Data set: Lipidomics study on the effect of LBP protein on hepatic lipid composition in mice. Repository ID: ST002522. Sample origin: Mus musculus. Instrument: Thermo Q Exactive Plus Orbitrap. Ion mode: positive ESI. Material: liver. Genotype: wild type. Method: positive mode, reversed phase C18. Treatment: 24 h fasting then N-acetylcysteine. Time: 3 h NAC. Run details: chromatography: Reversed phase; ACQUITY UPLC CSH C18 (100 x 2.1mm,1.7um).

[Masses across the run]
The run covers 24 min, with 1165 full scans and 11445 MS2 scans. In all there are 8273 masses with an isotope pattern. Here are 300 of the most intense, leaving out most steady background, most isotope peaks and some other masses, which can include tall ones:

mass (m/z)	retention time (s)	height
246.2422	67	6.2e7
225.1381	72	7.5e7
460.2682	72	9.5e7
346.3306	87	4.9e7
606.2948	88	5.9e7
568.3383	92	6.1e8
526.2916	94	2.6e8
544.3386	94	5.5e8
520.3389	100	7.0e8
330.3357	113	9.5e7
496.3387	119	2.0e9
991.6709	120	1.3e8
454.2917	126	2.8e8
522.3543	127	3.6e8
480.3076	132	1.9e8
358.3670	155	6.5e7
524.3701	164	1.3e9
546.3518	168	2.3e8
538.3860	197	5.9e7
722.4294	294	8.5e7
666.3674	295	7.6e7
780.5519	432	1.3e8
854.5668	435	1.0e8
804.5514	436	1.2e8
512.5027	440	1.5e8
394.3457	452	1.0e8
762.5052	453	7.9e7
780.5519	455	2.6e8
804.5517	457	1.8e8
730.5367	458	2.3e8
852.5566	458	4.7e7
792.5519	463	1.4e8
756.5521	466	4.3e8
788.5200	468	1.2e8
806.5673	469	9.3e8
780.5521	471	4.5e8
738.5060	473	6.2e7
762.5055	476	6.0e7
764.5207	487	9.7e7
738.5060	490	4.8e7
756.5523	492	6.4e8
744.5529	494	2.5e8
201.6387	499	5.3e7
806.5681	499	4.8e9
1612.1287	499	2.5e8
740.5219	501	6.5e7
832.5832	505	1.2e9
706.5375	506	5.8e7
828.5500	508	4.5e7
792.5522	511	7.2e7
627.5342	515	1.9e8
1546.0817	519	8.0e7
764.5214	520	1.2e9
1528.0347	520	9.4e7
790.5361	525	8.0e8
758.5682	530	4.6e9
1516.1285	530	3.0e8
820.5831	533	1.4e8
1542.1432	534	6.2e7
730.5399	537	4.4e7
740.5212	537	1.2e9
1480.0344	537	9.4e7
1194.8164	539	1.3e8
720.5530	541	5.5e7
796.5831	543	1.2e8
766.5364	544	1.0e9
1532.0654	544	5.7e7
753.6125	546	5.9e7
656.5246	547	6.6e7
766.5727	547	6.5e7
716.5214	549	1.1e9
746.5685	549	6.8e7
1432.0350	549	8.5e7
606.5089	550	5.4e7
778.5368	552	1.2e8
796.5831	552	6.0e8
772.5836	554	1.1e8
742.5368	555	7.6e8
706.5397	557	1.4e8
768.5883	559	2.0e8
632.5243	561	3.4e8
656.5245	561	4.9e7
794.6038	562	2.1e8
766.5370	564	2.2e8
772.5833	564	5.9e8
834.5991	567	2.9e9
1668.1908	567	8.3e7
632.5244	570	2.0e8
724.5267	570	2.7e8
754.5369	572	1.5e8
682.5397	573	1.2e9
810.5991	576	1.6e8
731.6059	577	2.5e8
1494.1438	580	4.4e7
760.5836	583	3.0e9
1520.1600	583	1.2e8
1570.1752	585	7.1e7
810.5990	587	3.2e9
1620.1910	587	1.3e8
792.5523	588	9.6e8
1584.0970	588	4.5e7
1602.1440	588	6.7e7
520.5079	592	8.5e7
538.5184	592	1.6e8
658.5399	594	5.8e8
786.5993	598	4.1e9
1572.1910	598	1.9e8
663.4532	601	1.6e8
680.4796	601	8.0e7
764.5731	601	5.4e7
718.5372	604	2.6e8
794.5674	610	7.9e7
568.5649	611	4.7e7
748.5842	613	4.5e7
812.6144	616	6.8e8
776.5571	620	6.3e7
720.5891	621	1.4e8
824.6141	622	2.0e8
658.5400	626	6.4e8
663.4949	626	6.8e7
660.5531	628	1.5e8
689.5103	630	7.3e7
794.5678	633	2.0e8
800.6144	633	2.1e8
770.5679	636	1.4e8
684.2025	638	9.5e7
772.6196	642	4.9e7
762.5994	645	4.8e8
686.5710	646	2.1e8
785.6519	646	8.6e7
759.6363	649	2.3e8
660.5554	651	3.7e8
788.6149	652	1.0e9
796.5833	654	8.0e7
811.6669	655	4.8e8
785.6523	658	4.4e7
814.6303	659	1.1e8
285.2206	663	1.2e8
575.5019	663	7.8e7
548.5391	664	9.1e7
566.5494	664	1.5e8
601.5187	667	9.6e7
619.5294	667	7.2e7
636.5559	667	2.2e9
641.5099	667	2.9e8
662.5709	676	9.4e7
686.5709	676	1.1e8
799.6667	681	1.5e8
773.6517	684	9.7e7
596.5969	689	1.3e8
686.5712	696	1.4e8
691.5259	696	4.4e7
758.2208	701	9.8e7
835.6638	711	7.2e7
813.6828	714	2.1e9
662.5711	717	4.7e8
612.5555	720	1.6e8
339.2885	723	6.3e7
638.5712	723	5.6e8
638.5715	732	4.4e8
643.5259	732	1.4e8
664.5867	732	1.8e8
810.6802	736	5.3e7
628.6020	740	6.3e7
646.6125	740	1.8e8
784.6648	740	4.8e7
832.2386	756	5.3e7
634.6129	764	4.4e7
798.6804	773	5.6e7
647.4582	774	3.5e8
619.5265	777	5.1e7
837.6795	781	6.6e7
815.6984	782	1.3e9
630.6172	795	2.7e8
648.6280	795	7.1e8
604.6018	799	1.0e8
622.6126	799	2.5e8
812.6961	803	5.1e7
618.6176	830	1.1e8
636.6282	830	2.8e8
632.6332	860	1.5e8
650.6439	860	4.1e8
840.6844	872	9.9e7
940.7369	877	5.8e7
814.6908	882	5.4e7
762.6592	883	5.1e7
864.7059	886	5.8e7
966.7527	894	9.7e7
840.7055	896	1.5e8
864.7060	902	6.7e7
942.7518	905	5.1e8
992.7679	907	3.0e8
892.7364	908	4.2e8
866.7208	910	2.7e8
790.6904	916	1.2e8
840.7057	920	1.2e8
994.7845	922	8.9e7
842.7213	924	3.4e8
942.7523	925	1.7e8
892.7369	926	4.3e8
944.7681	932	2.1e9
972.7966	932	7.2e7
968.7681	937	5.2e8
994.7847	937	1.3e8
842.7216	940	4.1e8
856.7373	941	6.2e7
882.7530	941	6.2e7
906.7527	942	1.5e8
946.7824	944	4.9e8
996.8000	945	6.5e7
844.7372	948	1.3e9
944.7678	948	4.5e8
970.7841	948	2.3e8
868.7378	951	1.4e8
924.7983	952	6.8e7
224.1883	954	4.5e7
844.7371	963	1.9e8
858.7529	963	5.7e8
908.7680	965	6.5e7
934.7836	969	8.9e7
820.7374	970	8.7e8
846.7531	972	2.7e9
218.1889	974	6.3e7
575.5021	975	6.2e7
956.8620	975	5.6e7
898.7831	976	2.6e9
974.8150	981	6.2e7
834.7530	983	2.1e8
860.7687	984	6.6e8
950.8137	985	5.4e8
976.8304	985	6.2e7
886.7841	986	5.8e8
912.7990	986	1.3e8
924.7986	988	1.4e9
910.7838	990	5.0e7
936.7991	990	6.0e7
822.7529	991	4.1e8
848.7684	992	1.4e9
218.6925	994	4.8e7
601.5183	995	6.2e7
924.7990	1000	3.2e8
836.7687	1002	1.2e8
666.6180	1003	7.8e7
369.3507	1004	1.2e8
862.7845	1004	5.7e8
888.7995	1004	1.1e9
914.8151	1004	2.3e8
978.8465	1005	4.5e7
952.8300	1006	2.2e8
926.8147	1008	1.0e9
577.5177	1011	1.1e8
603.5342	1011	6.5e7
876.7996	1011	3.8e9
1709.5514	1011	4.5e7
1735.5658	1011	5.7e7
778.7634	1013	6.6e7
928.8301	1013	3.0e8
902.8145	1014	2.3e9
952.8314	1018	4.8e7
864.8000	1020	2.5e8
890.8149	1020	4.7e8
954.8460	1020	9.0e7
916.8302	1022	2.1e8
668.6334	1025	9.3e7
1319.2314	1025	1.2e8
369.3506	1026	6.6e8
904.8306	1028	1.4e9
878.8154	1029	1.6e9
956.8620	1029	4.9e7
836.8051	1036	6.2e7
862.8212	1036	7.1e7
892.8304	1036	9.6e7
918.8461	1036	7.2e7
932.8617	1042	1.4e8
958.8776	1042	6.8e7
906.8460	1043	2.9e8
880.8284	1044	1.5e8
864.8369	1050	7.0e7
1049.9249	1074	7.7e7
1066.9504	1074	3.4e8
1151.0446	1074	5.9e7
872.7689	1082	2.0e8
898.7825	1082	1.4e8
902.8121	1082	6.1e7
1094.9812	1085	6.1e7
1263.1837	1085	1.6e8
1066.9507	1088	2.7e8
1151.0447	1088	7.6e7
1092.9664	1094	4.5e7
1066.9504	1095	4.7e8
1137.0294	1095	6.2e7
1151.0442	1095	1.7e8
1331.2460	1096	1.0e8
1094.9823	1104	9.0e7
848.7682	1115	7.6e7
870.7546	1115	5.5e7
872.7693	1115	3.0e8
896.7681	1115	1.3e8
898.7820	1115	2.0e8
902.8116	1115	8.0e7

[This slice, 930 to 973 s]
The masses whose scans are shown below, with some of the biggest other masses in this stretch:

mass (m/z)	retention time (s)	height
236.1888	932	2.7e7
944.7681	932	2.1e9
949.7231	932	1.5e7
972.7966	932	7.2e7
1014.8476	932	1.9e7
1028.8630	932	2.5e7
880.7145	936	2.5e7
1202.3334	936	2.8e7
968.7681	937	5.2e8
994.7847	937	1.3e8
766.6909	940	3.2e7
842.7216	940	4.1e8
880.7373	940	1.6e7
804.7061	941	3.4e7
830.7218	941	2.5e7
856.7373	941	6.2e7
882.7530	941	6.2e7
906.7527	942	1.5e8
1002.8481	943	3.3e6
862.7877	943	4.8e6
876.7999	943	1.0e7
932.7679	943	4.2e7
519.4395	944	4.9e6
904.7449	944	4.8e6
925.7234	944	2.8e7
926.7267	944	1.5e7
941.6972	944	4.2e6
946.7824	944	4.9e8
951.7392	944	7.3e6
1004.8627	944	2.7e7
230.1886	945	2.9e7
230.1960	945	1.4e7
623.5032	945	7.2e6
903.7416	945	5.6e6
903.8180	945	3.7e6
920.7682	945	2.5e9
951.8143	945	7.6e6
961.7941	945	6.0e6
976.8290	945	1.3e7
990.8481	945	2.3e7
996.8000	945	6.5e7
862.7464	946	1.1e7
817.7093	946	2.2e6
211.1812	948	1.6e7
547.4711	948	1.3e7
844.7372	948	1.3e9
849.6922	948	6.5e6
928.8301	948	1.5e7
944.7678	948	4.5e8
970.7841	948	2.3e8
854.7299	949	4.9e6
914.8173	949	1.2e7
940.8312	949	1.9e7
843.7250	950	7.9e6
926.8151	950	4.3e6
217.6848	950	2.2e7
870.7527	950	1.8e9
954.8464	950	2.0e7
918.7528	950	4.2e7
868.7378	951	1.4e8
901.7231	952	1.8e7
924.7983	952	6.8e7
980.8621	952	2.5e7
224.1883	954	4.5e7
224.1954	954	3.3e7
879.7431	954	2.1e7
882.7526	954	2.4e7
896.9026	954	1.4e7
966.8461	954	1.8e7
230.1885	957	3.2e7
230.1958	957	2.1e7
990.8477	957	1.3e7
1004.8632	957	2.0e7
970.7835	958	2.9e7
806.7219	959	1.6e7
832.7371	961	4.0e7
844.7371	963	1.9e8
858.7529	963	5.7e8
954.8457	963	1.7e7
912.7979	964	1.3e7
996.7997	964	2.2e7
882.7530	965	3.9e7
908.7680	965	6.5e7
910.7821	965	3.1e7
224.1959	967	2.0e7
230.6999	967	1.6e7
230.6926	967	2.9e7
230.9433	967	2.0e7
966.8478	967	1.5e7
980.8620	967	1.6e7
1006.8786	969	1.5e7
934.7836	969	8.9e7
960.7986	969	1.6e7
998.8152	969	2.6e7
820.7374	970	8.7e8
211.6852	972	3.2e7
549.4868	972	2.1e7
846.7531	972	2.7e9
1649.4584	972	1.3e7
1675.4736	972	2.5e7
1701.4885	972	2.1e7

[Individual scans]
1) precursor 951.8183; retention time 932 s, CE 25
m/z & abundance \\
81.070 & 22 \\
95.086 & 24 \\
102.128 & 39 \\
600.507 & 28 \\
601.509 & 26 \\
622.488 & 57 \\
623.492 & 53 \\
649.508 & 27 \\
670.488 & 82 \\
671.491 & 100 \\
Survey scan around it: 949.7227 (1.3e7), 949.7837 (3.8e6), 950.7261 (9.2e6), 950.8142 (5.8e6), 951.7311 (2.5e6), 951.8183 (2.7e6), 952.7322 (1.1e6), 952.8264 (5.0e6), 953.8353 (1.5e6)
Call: By mass alone: 102.128 C6H16N+, 95.086 C7H11+, 81.070 C6H9+.

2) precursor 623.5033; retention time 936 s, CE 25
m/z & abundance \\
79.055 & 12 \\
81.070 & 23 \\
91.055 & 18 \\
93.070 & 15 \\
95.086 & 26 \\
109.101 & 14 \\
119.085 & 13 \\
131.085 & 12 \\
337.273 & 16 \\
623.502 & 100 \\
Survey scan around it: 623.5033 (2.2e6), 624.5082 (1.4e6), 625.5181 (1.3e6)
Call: C41H67O4+; most likely C41H68O5 as [M+H-H2O]+. No structure assigned. Likely class: Glycerolipids.
Peak assignments: 623.502 precursor; 131.085 C10H11+; 119.085 C9H11+; 109.101 C8H13+; 95.086 C7H11+; 93.070 C7H9+; 91.055 C7H7+; 81.070 C6H9+; 79.055 C6H7+

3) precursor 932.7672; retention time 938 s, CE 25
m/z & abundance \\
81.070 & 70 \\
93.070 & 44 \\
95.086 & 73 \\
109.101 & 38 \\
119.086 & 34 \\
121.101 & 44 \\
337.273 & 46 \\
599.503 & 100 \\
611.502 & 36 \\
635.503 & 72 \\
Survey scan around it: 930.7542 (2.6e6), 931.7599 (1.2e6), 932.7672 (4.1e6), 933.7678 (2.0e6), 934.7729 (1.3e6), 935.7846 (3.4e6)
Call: Level 3: TG 57:9 | C60H98O6 | [M+NH4]+.
Peak assignments: 635.503 C42H67O4+; 599.503 C39H67O4+; 337.273 C21H37O3+; 121.101 C9H13+; 119.086 C9H11+; 109.101 C8H13+; 95.086 C7H11+; 93.070 C7H9+; 81.070 C6H9+

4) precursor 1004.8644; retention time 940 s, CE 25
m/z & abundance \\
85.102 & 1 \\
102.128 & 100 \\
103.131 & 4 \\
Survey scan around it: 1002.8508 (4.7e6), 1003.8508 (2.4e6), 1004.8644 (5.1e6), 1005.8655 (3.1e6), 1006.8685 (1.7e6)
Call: Ion formula probably C65H114NO6+. Likely class: Glycerolipids.

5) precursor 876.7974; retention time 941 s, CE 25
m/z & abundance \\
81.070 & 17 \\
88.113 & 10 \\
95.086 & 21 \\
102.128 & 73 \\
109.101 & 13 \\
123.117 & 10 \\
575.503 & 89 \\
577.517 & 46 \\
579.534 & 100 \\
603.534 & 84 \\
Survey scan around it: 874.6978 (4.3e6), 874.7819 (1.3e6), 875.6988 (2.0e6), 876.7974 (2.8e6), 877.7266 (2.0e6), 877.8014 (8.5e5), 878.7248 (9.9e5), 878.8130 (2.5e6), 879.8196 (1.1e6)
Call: The ion is C55H106NO6+. Likely class: Glycerolipids.
Peak assignments: 603.534 C39H71O4+; 579.534 C37H71O4+; 575.503 C37H67O4+; 123.117 C9H15+; 109.101 C8H13+; 95.086 C7H11+; 81.070 C6H9+

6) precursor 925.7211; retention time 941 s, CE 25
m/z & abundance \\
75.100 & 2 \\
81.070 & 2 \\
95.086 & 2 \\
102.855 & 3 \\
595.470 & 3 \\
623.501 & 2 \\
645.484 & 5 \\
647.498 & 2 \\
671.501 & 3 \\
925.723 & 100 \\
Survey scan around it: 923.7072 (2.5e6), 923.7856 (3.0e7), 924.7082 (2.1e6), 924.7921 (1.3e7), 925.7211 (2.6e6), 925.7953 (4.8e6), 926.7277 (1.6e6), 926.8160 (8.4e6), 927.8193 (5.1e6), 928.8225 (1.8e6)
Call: Ion formula probably C59H98NaO6+. The spectrum may be mixed.
Peak assignments: 925.723 precursor; 671.501 C43H68NaO4+; 645.484 C41H66NaO4+; 623.501 C39H68NaO4+; 595.470 C37H64NaO4+; 95.086 C7H11+; 81.070 C6H9+

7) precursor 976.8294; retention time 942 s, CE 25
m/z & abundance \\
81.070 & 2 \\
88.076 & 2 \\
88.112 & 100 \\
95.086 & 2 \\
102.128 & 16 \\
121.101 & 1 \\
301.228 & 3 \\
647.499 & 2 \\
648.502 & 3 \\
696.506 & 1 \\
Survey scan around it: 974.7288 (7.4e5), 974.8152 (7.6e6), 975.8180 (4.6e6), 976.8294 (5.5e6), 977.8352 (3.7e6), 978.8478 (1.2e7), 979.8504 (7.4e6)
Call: By mass alone: 102.128 C6H16N+, 88.112 C5H14N+.

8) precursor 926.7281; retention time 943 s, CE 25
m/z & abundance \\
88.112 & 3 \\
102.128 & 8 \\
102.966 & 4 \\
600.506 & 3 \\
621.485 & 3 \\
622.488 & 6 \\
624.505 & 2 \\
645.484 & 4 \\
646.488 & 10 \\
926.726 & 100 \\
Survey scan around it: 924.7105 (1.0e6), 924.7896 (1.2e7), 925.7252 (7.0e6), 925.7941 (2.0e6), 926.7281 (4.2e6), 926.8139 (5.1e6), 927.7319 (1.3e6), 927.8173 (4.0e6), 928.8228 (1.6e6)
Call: The ion is C59H98NaO6+. What was isolated is the M+1 isotope of that ion. The spectrum may be mixed.

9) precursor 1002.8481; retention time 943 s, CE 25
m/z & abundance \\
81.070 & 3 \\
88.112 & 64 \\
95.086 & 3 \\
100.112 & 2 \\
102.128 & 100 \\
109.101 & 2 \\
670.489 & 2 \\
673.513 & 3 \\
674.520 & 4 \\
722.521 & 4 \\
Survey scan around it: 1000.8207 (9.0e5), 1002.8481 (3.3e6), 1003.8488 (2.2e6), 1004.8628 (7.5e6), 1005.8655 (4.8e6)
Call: Ion formula probably C65H112NO6+.

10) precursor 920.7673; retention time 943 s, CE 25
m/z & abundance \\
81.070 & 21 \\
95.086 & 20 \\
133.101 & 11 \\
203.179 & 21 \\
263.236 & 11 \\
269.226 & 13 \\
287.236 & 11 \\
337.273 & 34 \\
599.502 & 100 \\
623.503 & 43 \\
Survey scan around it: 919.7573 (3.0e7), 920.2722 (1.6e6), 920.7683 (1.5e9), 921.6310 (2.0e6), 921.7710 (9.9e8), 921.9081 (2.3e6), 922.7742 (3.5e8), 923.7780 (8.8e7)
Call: Comes out with scan 6, and the two masses fit one molecule, C59H98O6, as [M+Na]+ there and [M+NH4]+ here. Lipid: TG 56:8 (C59H98O6, [M+NH4]+). Sum composition; the individual chains are not resolved.
Peak assignments: 623.503 C41H67O4+; 599.502 C39H67O4+; 287.236 C20H31O+; 269.226 C20H29+; 263.236 C18H31O+; 203.179 C15H23+; 133.101 C10H13+; 95.086 C7H11+; 81.070 C6H9+

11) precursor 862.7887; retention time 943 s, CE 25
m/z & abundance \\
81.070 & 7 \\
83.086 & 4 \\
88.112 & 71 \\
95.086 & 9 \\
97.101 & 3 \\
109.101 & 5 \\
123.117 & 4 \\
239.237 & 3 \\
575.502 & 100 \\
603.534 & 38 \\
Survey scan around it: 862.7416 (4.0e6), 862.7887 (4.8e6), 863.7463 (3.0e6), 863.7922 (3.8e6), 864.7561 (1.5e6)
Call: The ion is C54H104NO6+. Likely class: Glycerolipids.
Peak assignments: 603.534 C39H71O4+; 575.502 C37H67O4+; 109.101 C8H13+; 95.086 C7H11+; 81.070 C6H9+

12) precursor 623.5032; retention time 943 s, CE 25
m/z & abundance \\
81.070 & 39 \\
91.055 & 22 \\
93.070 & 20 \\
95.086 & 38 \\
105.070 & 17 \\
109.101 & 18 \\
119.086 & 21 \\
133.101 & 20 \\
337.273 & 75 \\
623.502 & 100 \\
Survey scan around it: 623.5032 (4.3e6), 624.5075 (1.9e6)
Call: The ion is C41H67O4+. Likely class: Glycerolipids.
Peak assignments: 623.502 precursor; 133.101 C10H13+; 119.086 C9H11+; 109.101 C8H13+; 105.070 C8H9+; 95.086 C7H11+; 93.070 C7H9+; 91.055 C7H7+; 81.070 C6H9+

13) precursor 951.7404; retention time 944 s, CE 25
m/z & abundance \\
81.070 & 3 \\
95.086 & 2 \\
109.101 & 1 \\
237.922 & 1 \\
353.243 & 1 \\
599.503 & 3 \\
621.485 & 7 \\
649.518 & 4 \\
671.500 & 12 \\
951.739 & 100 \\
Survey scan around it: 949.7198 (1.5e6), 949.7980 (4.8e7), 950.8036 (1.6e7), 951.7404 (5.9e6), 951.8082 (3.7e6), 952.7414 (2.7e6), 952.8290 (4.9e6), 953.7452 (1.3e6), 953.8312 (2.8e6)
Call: Ion formula probably C61H100NaO6+.
Peak assignments: 951.739 precursor; 671.500 C43H68NaO4+; 621.485 C39H66NaO4+; 109.101 C8H13+; 95.086 C7H11+; 81.070 C6H9+

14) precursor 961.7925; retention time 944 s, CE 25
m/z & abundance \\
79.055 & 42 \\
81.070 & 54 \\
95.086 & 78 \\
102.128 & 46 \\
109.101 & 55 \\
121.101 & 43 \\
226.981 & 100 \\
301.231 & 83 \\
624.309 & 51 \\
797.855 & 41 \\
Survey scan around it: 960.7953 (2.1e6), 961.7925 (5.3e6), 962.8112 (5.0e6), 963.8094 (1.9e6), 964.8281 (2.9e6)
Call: The ion is C61H105N2O6+. This ion alone may not settle the call.

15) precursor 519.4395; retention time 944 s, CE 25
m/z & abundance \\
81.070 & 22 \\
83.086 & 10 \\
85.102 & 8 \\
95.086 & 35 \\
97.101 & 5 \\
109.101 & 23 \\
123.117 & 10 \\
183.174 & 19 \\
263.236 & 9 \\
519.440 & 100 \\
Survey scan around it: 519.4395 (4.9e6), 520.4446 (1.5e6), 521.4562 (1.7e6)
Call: The ion is C33H59O4+. Likely class: Glycerolipids.
Peak assignments: 519.440 precursor; 263.236 C18H31O+; 183.174 C12H23O+; 123.117 C9H15+; 109.101 C8H13+; 97.101 C7H13+; 95.086 C7H11+; 85.102 C6H13+; 83.086 C6H11+; 81.070 C6H9+

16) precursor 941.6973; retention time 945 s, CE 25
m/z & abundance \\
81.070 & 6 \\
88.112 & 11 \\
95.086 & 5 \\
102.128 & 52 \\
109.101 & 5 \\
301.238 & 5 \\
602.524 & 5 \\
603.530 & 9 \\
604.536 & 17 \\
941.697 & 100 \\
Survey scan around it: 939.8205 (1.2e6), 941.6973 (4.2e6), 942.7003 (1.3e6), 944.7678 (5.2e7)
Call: Comes out with scan 10, and together they fit one molecule, C59H98O6, as [M+NH4]+ there and [M+K]+ here. So this ion is probably C59H98KO6+.

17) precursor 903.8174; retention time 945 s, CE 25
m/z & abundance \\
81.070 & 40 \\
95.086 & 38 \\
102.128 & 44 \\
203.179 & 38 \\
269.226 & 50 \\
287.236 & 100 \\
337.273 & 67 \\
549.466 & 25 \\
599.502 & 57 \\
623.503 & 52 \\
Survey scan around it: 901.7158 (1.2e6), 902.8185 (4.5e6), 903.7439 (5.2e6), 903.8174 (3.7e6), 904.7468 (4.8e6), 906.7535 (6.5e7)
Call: The ion is C57H108NO6+. Likely class: Glycerolipids. What was isolated is the M+1 isotope of that ion. The spectrum may be mixed.

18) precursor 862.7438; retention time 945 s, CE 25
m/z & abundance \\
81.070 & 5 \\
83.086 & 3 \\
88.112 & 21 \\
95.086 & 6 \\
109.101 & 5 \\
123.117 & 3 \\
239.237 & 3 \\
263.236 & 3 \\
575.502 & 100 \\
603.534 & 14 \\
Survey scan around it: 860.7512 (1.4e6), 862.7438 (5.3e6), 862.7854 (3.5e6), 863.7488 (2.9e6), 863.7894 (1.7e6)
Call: Ion formula probably C53H100NO7+. Likely class: Glycerolipids. A better scan would help confirm this.
Peak assignments: 603.534 C39H71O4+; 575.502 C37H67O4+; 109.101 C8H13+; 95.086 C7H11+; 81.070 C6H9+

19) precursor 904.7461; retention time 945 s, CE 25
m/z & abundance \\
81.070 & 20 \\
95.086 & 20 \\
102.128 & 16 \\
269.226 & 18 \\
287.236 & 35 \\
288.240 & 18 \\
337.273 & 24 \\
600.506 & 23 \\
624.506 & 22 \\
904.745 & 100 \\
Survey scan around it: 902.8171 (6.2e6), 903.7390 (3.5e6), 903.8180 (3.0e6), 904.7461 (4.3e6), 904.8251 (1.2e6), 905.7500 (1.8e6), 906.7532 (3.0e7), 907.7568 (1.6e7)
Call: Ion formula probably C59H99O6+. What was isolated is the M+1 isotope of that ion.

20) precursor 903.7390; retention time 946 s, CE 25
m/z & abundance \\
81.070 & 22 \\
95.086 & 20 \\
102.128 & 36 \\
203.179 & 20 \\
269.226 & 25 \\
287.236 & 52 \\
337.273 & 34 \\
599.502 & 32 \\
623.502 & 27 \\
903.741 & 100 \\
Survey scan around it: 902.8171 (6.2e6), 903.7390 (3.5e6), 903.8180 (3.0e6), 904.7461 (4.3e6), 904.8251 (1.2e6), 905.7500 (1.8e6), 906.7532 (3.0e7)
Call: The ion is C59H99O6+.
Peak assignments: 903.741 precursor; 623.502 C41H67O4+; 599.502 C39H67O4+; 203.179 C15H23+; 95.086 C7H11+; 81.070 C6H9+

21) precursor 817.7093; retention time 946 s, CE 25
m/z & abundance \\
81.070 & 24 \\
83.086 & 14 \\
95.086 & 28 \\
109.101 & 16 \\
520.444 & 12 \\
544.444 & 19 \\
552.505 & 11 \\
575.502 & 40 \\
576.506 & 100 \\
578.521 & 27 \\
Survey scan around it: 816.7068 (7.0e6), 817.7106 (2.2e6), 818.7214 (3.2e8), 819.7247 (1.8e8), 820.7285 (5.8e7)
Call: The ion is C51H94NO6+. What was isolated is the M+1 isotope of that ion.

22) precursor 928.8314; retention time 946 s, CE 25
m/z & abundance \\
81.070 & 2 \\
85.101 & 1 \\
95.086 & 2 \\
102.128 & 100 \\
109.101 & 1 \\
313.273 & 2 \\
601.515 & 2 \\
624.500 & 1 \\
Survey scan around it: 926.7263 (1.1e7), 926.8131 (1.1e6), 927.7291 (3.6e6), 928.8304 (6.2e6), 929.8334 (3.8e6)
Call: Ion formula probably C59H110NO6+.

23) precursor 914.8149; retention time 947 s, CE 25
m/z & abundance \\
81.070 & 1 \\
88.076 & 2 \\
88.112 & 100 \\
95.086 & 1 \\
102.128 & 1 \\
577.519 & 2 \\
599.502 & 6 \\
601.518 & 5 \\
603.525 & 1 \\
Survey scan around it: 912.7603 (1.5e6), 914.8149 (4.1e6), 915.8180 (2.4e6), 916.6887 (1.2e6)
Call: Ion formula probably C58H108NO6+.
Peak assignments: 601.518 C39H69O4+; 599.502 C39H67O4+

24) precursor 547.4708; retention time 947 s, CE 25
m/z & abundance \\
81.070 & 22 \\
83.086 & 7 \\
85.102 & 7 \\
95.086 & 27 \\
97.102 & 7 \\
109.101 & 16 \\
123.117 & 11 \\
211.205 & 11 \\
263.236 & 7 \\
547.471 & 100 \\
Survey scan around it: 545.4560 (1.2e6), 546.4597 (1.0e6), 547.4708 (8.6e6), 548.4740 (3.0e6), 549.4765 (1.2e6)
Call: The ion is C35H63O4+. Likely class: Glycerolipids.
Peak assignments: 547.471 precursor; 263.236 C18H31O+; 211.205 C14H27O+; 123.117 C9H15+; 109.101 C8H13+; 97.102 C7H13+; 95.086 C7H11+; 85.102 C6H13+; 83.086 C6H11+; 81.070 C6H9+

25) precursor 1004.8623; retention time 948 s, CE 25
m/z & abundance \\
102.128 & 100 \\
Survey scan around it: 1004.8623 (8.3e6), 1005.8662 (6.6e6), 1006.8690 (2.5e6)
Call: Ion formula probably C65H114NO6+. A better scan would help confirm this.

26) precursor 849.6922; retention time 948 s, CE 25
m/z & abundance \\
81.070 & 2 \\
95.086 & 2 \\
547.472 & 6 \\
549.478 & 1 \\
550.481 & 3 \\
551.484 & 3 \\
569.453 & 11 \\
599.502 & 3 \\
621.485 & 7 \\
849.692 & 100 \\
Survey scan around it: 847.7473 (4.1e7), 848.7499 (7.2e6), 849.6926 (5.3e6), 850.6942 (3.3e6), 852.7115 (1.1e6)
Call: Ion formula probably C53H94NaO6+.
Peak assignments: 849.692 precursor; 621.485 C39H66NaO4+; 569.453 C35H62NaO4+; 551.484 C38H63O2+; 95.086 C7H11+; 81.070 C6H9+

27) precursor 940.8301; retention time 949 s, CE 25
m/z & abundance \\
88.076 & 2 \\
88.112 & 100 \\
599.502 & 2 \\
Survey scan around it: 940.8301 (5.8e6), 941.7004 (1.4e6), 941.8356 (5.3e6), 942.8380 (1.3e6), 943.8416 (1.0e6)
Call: Ion formula probably C60H110NO6+.

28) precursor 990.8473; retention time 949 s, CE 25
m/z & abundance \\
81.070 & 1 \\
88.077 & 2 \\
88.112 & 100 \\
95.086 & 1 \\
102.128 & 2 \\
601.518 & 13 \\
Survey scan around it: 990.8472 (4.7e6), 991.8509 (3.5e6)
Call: Ion formula probably C64H112NO6+. This spectrum alone may not be enough to confirm it.
Peak assignments: 601.518 C39H69O4+

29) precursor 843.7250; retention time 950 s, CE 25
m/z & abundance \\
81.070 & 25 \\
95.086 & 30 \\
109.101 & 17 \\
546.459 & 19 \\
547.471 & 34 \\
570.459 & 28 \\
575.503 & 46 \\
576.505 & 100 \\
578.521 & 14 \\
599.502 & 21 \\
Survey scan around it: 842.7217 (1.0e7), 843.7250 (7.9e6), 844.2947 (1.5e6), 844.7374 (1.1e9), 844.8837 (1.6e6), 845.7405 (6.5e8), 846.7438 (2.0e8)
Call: The ion is C53H96NO6+. Likely class: Glycerolipids. What was isolated is the M+1 isotope of that ion.

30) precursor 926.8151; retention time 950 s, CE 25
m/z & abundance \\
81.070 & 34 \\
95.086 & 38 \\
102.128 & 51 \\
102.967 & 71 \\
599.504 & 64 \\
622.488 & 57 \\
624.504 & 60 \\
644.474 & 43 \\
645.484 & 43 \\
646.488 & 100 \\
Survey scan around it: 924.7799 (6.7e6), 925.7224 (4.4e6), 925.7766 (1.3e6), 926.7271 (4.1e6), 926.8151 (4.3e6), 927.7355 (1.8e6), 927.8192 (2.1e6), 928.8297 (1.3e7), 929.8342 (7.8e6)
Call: Ion formula probably C59H108NO6+. A better scan would help confirm this.

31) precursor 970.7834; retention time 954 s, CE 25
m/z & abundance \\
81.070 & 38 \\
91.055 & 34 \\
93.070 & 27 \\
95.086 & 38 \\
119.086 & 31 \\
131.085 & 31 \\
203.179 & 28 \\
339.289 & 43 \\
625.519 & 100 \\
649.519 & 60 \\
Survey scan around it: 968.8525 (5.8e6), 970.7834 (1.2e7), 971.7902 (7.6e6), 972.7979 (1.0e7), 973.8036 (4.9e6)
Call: triacylglycerol; TG 60:11; C63H100O6; [M+NH4]+.
Peak assignments: 649.519 C43H69O4+; 625.519 C41H69O4+; 339.289 C21H39O3+; 203.179 C15H23+; 131.085 C10H11+; 119.086 C9H11+; 95.086 C7H11+; 93.070 C7H9+; 91.055 C7H7+; 81.070 C6H9+

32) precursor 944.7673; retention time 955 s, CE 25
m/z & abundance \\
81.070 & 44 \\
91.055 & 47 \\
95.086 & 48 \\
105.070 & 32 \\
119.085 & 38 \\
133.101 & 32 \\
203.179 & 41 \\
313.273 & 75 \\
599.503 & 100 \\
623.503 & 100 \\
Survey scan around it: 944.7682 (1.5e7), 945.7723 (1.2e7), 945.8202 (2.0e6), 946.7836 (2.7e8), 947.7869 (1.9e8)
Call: triacylglycerol; TG 58:10; C61H98O6; [M+NH4]+.
Peak assignments: 623.503 C41H67O4+; 599.503 C39H67O4+; 203.179 C15H23+; 133.101 C10H13+; 119.085 C9H11+; 105.070 C8H9+; 95.086 C7H11+; 91.055 C7H7+; 81.070 C6H9+

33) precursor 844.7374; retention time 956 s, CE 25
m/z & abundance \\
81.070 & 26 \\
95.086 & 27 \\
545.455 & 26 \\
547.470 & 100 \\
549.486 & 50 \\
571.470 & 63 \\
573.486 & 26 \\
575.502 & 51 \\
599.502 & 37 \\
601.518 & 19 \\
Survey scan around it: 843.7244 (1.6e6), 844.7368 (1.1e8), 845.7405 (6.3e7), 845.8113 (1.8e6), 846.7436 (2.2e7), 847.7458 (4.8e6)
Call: Lipid: TG 50:4 (C53H94O6, [M+NH4]+).
Peak assignments: 601.518 C39H69O4+; 599.502 C39H67O4+; 575.502 C37H67O4+; 545.455 C35H61O4+; 95.086 C7H11+; 81.070 C6H9+

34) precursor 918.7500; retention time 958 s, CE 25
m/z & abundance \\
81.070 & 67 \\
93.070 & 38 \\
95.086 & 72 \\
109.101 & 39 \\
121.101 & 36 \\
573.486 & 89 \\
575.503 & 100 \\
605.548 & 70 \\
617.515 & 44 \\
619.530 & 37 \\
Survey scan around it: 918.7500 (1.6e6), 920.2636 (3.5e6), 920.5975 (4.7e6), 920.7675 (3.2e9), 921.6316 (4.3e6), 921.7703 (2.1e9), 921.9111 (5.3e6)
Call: The ion is C57H101NNaO6+. This ion alone may not settle the call.
Peak assignments: 605.548 C37H74NaO4+; 573.486 C35H66NaO4+; 121.101 C9H13+; 109.101 C8H13+; 95.086 C7H11+; 93.070 C7H9+; 81.070 C6H9+

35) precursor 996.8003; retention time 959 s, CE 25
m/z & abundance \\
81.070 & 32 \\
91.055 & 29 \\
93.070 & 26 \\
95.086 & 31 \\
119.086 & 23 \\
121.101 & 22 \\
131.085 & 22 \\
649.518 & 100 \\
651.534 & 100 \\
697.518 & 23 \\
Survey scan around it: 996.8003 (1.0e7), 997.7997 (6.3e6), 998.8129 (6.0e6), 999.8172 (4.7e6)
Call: Ion formula probably C65H106NO6+.
Peak assignments: 697.518 C47H69O4+; 651.534 C43H71O4+; 649.518 C43H69O4+; 131.085 C10H11+; 121.101 C9H13+; 119.086 C9H11+; 95.086 C7H11+; 93.070 C7H9+; 91.055 C7H7+; 81.070 C6H9+

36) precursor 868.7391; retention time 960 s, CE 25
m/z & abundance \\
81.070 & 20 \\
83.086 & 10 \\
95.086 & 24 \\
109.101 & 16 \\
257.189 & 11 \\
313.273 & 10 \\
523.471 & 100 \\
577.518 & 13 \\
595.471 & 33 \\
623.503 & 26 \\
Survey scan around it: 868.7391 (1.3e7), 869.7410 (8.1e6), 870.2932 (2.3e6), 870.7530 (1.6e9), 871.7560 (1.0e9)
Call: Level 3: TG 52:6 | C55H94O6 | [M+NH4]+.
Peak assignments: 623.503 C41H67O4+; 595.471 C39H63O4+; 577.518 C37H69O4+; 523.471 C33H63O4+; 109.101 C8H13+; 95.086 C7H11+; 83.086 C6H11+; 81.070 C6H9+

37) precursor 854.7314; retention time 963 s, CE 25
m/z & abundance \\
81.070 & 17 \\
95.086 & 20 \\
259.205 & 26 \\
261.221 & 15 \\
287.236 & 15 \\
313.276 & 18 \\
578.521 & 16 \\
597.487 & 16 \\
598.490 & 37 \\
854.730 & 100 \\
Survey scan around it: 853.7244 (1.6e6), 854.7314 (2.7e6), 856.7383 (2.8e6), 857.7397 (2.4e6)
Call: Ion formula probably C55H97O6+. What was isolated is the M+1 isotope of that ion.

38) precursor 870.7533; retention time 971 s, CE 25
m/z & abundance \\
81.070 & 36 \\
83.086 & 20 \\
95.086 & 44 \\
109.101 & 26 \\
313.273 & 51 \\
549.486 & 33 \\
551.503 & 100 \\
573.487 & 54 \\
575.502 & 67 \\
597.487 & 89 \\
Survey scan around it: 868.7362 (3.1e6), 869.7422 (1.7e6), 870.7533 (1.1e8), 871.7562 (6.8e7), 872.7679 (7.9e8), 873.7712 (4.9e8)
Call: triacylglycerol; TG 52:5; C55H96O6; [M+NH4]+.
Peak assignments: 597.487 C39H65O4+; 575.502 C37H67O4+; 573.487 C37H65O4+; 551.503 C35H67O4+; 313.273 C19H37O3+; 109.101 C8H13+; 95.086 C7H11+; 83.086 C6H11+; 81.070 C6H9+

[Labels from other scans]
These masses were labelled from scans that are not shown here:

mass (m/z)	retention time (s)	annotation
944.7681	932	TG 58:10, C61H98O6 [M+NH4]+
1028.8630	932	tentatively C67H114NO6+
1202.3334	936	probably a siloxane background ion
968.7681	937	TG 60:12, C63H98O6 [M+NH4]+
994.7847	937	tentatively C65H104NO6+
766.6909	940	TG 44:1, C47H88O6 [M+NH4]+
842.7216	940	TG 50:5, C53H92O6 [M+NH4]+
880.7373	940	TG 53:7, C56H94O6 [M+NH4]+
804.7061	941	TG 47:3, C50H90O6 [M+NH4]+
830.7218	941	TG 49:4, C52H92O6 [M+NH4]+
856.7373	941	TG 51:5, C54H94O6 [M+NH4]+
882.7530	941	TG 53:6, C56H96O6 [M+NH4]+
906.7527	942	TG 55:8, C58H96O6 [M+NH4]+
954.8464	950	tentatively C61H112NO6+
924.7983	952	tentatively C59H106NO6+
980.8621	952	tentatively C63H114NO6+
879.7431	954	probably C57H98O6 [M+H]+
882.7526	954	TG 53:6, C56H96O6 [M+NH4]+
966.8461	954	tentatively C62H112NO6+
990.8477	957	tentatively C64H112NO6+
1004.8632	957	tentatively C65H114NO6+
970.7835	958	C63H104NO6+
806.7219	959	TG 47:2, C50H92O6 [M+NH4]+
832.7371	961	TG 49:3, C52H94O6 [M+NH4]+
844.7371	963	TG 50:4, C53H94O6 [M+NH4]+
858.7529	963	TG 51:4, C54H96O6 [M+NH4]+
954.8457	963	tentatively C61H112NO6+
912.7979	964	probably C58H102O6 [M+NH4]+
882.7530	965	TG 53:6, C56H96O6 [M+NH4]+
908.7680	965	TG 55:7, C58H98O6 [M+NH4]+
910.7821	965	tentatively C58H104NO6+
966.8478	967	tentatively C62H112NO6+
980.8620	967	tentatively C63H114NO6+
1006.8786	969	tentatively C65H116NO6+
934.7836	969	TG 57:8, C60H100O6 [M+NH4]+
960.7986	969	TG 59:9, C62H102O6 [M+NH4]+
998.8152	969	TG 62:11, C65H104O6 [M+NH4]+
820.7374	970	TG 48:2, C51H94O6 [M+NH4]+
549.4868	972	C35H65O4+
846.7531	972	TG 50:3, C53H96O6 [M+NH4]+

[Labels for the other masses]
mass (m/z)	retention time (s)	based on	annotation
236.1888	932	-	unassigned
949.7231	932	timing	probably [M+Na]+ of the molecule that gives 944.7681 (TG 58:10)
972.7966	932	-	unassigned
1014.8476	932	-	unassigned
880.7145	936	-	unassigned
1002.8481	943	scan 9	tentatively C65H112NO6+
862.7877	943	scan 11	C54H104NO6+
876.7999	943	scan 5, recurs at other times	C55H106NO6+ (perhaps background, or a peak's tail)
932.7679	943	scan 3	TG 57:9, C60H98O6 [M+NH4]+
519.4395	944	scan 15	C33H59O4+
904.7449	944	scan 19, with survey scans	probably an isotope peak of 903.7416
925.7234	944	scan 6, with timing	probably [M+Na]+ of the molecule that gives 920.7682 (TG 56:8)
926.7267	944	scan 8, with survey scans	probably an isotope peak of 925.7234
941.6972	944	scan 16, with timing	probably [M+K]+ of the molecule that gives 920.7682 (TG 56:8)
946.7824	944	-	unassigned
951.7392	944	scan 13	tentatively C61H100NaO6+
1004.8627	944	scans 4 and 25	tentatively C65H114NO6+
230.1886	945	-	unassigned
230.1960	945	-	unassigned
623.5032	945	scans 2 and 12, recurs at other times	probably C41H68O5 [M+H-H2O]+ (perhaps background, or a peak's tail)
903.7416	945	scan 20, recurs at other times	C59H99O6+ (perhaps background, or a peak's tail)
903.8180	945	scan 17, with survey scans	probably an isotope peak of 902.8154
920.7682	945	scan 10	TG 56:8, C59H98O6 [M+NH4]+
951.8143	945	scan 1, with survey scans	probably an isotope peak of 946.7824
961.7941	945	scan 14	probably C61H105N2O6+
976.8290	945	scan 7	unassigned
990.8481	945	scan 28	tentatively C64H112NO6+
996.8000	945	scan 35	tentatively C65H106NO6+
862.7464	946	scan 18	tentatively C53H100NO7+
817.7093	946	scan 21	perhaps an isotope peak of C51H94NO6+
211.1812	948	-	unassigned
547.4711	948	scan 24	C35H63O4+
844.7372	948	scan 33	TG 50:4, C53H94O6 [M+NH4]+
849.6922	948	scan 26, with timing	probably [M+Na]+ of the molecule that gives 844.7372 (TG 50:4)
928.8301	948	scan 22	tentatively C59H110NO6+
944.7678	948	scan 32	TG 58:10, C61H98O6 [M+NH4]+
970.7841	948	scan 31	TG 60:11, C63H100O6 [M+NH4]+
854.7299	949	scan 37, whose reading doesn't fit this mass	unassigned
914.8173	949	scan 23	tentatively C58H108NO6+
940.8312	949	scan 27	tentatively C60H110NO6+
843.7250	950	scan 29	perhaps an isotope peak of C53H96NO6+
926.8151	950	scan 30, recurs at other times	tentatively C59H108NO6+ (perhaps background, or a peak's tail)
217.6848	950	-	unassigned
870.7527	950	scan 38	TG 52:5, C55H96O6 [M+NH4]+
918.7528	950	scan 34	probably C57H101NNaO6+
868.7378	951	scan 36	TG 52:6, C55H94O6 [M+NH4]+
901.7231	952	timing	probably [M+Na]+ of the molecule that gives 879.7431 (C57H98O6)
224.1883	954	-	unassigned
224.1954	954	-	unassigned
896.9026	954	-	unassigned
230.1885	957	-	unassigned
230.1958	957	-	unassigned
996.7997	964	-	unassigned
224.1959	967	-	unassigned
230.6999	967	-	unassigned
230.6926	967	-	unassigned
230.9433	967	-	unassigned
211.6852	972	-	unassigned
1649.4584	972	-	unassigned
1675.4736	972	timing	probably [2M+NH4]+ of the molecule that gives 846.7531 (TG 50:3)
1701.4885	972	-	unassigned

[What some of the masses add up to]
- At 932 s, 2 masses probably come from one molecule, TG 58:10 (C61H98O6): 944.7681 [M+NH4]+ and 949.7231 [M+Na]+.
- At 945 s, 3 masses probably come from one molecule, TG 56:8 (C59H98O6): 920.7682 [M+NH4]+, 925.7234 [M+Na]+ and 941.6972 [M+K]+.
- At 948 s, 2 masses probably come from one molecule, TG 50:4 (C53H94O6): 844.7372 [M+NH4]+ and 849.6922 [M+Na]+.
- At 954 s, 2 masses probably come from one molecule, C57H98O6: 879.7431 [M+H]+ and 901.7231 [M+Na]+.
- At 972 s, 2 masses probably come from one molecule, TG 50:3 (C53H96O6): 846.7531 [M+NH4]+ and 1675.4736 [2M+NH4]+.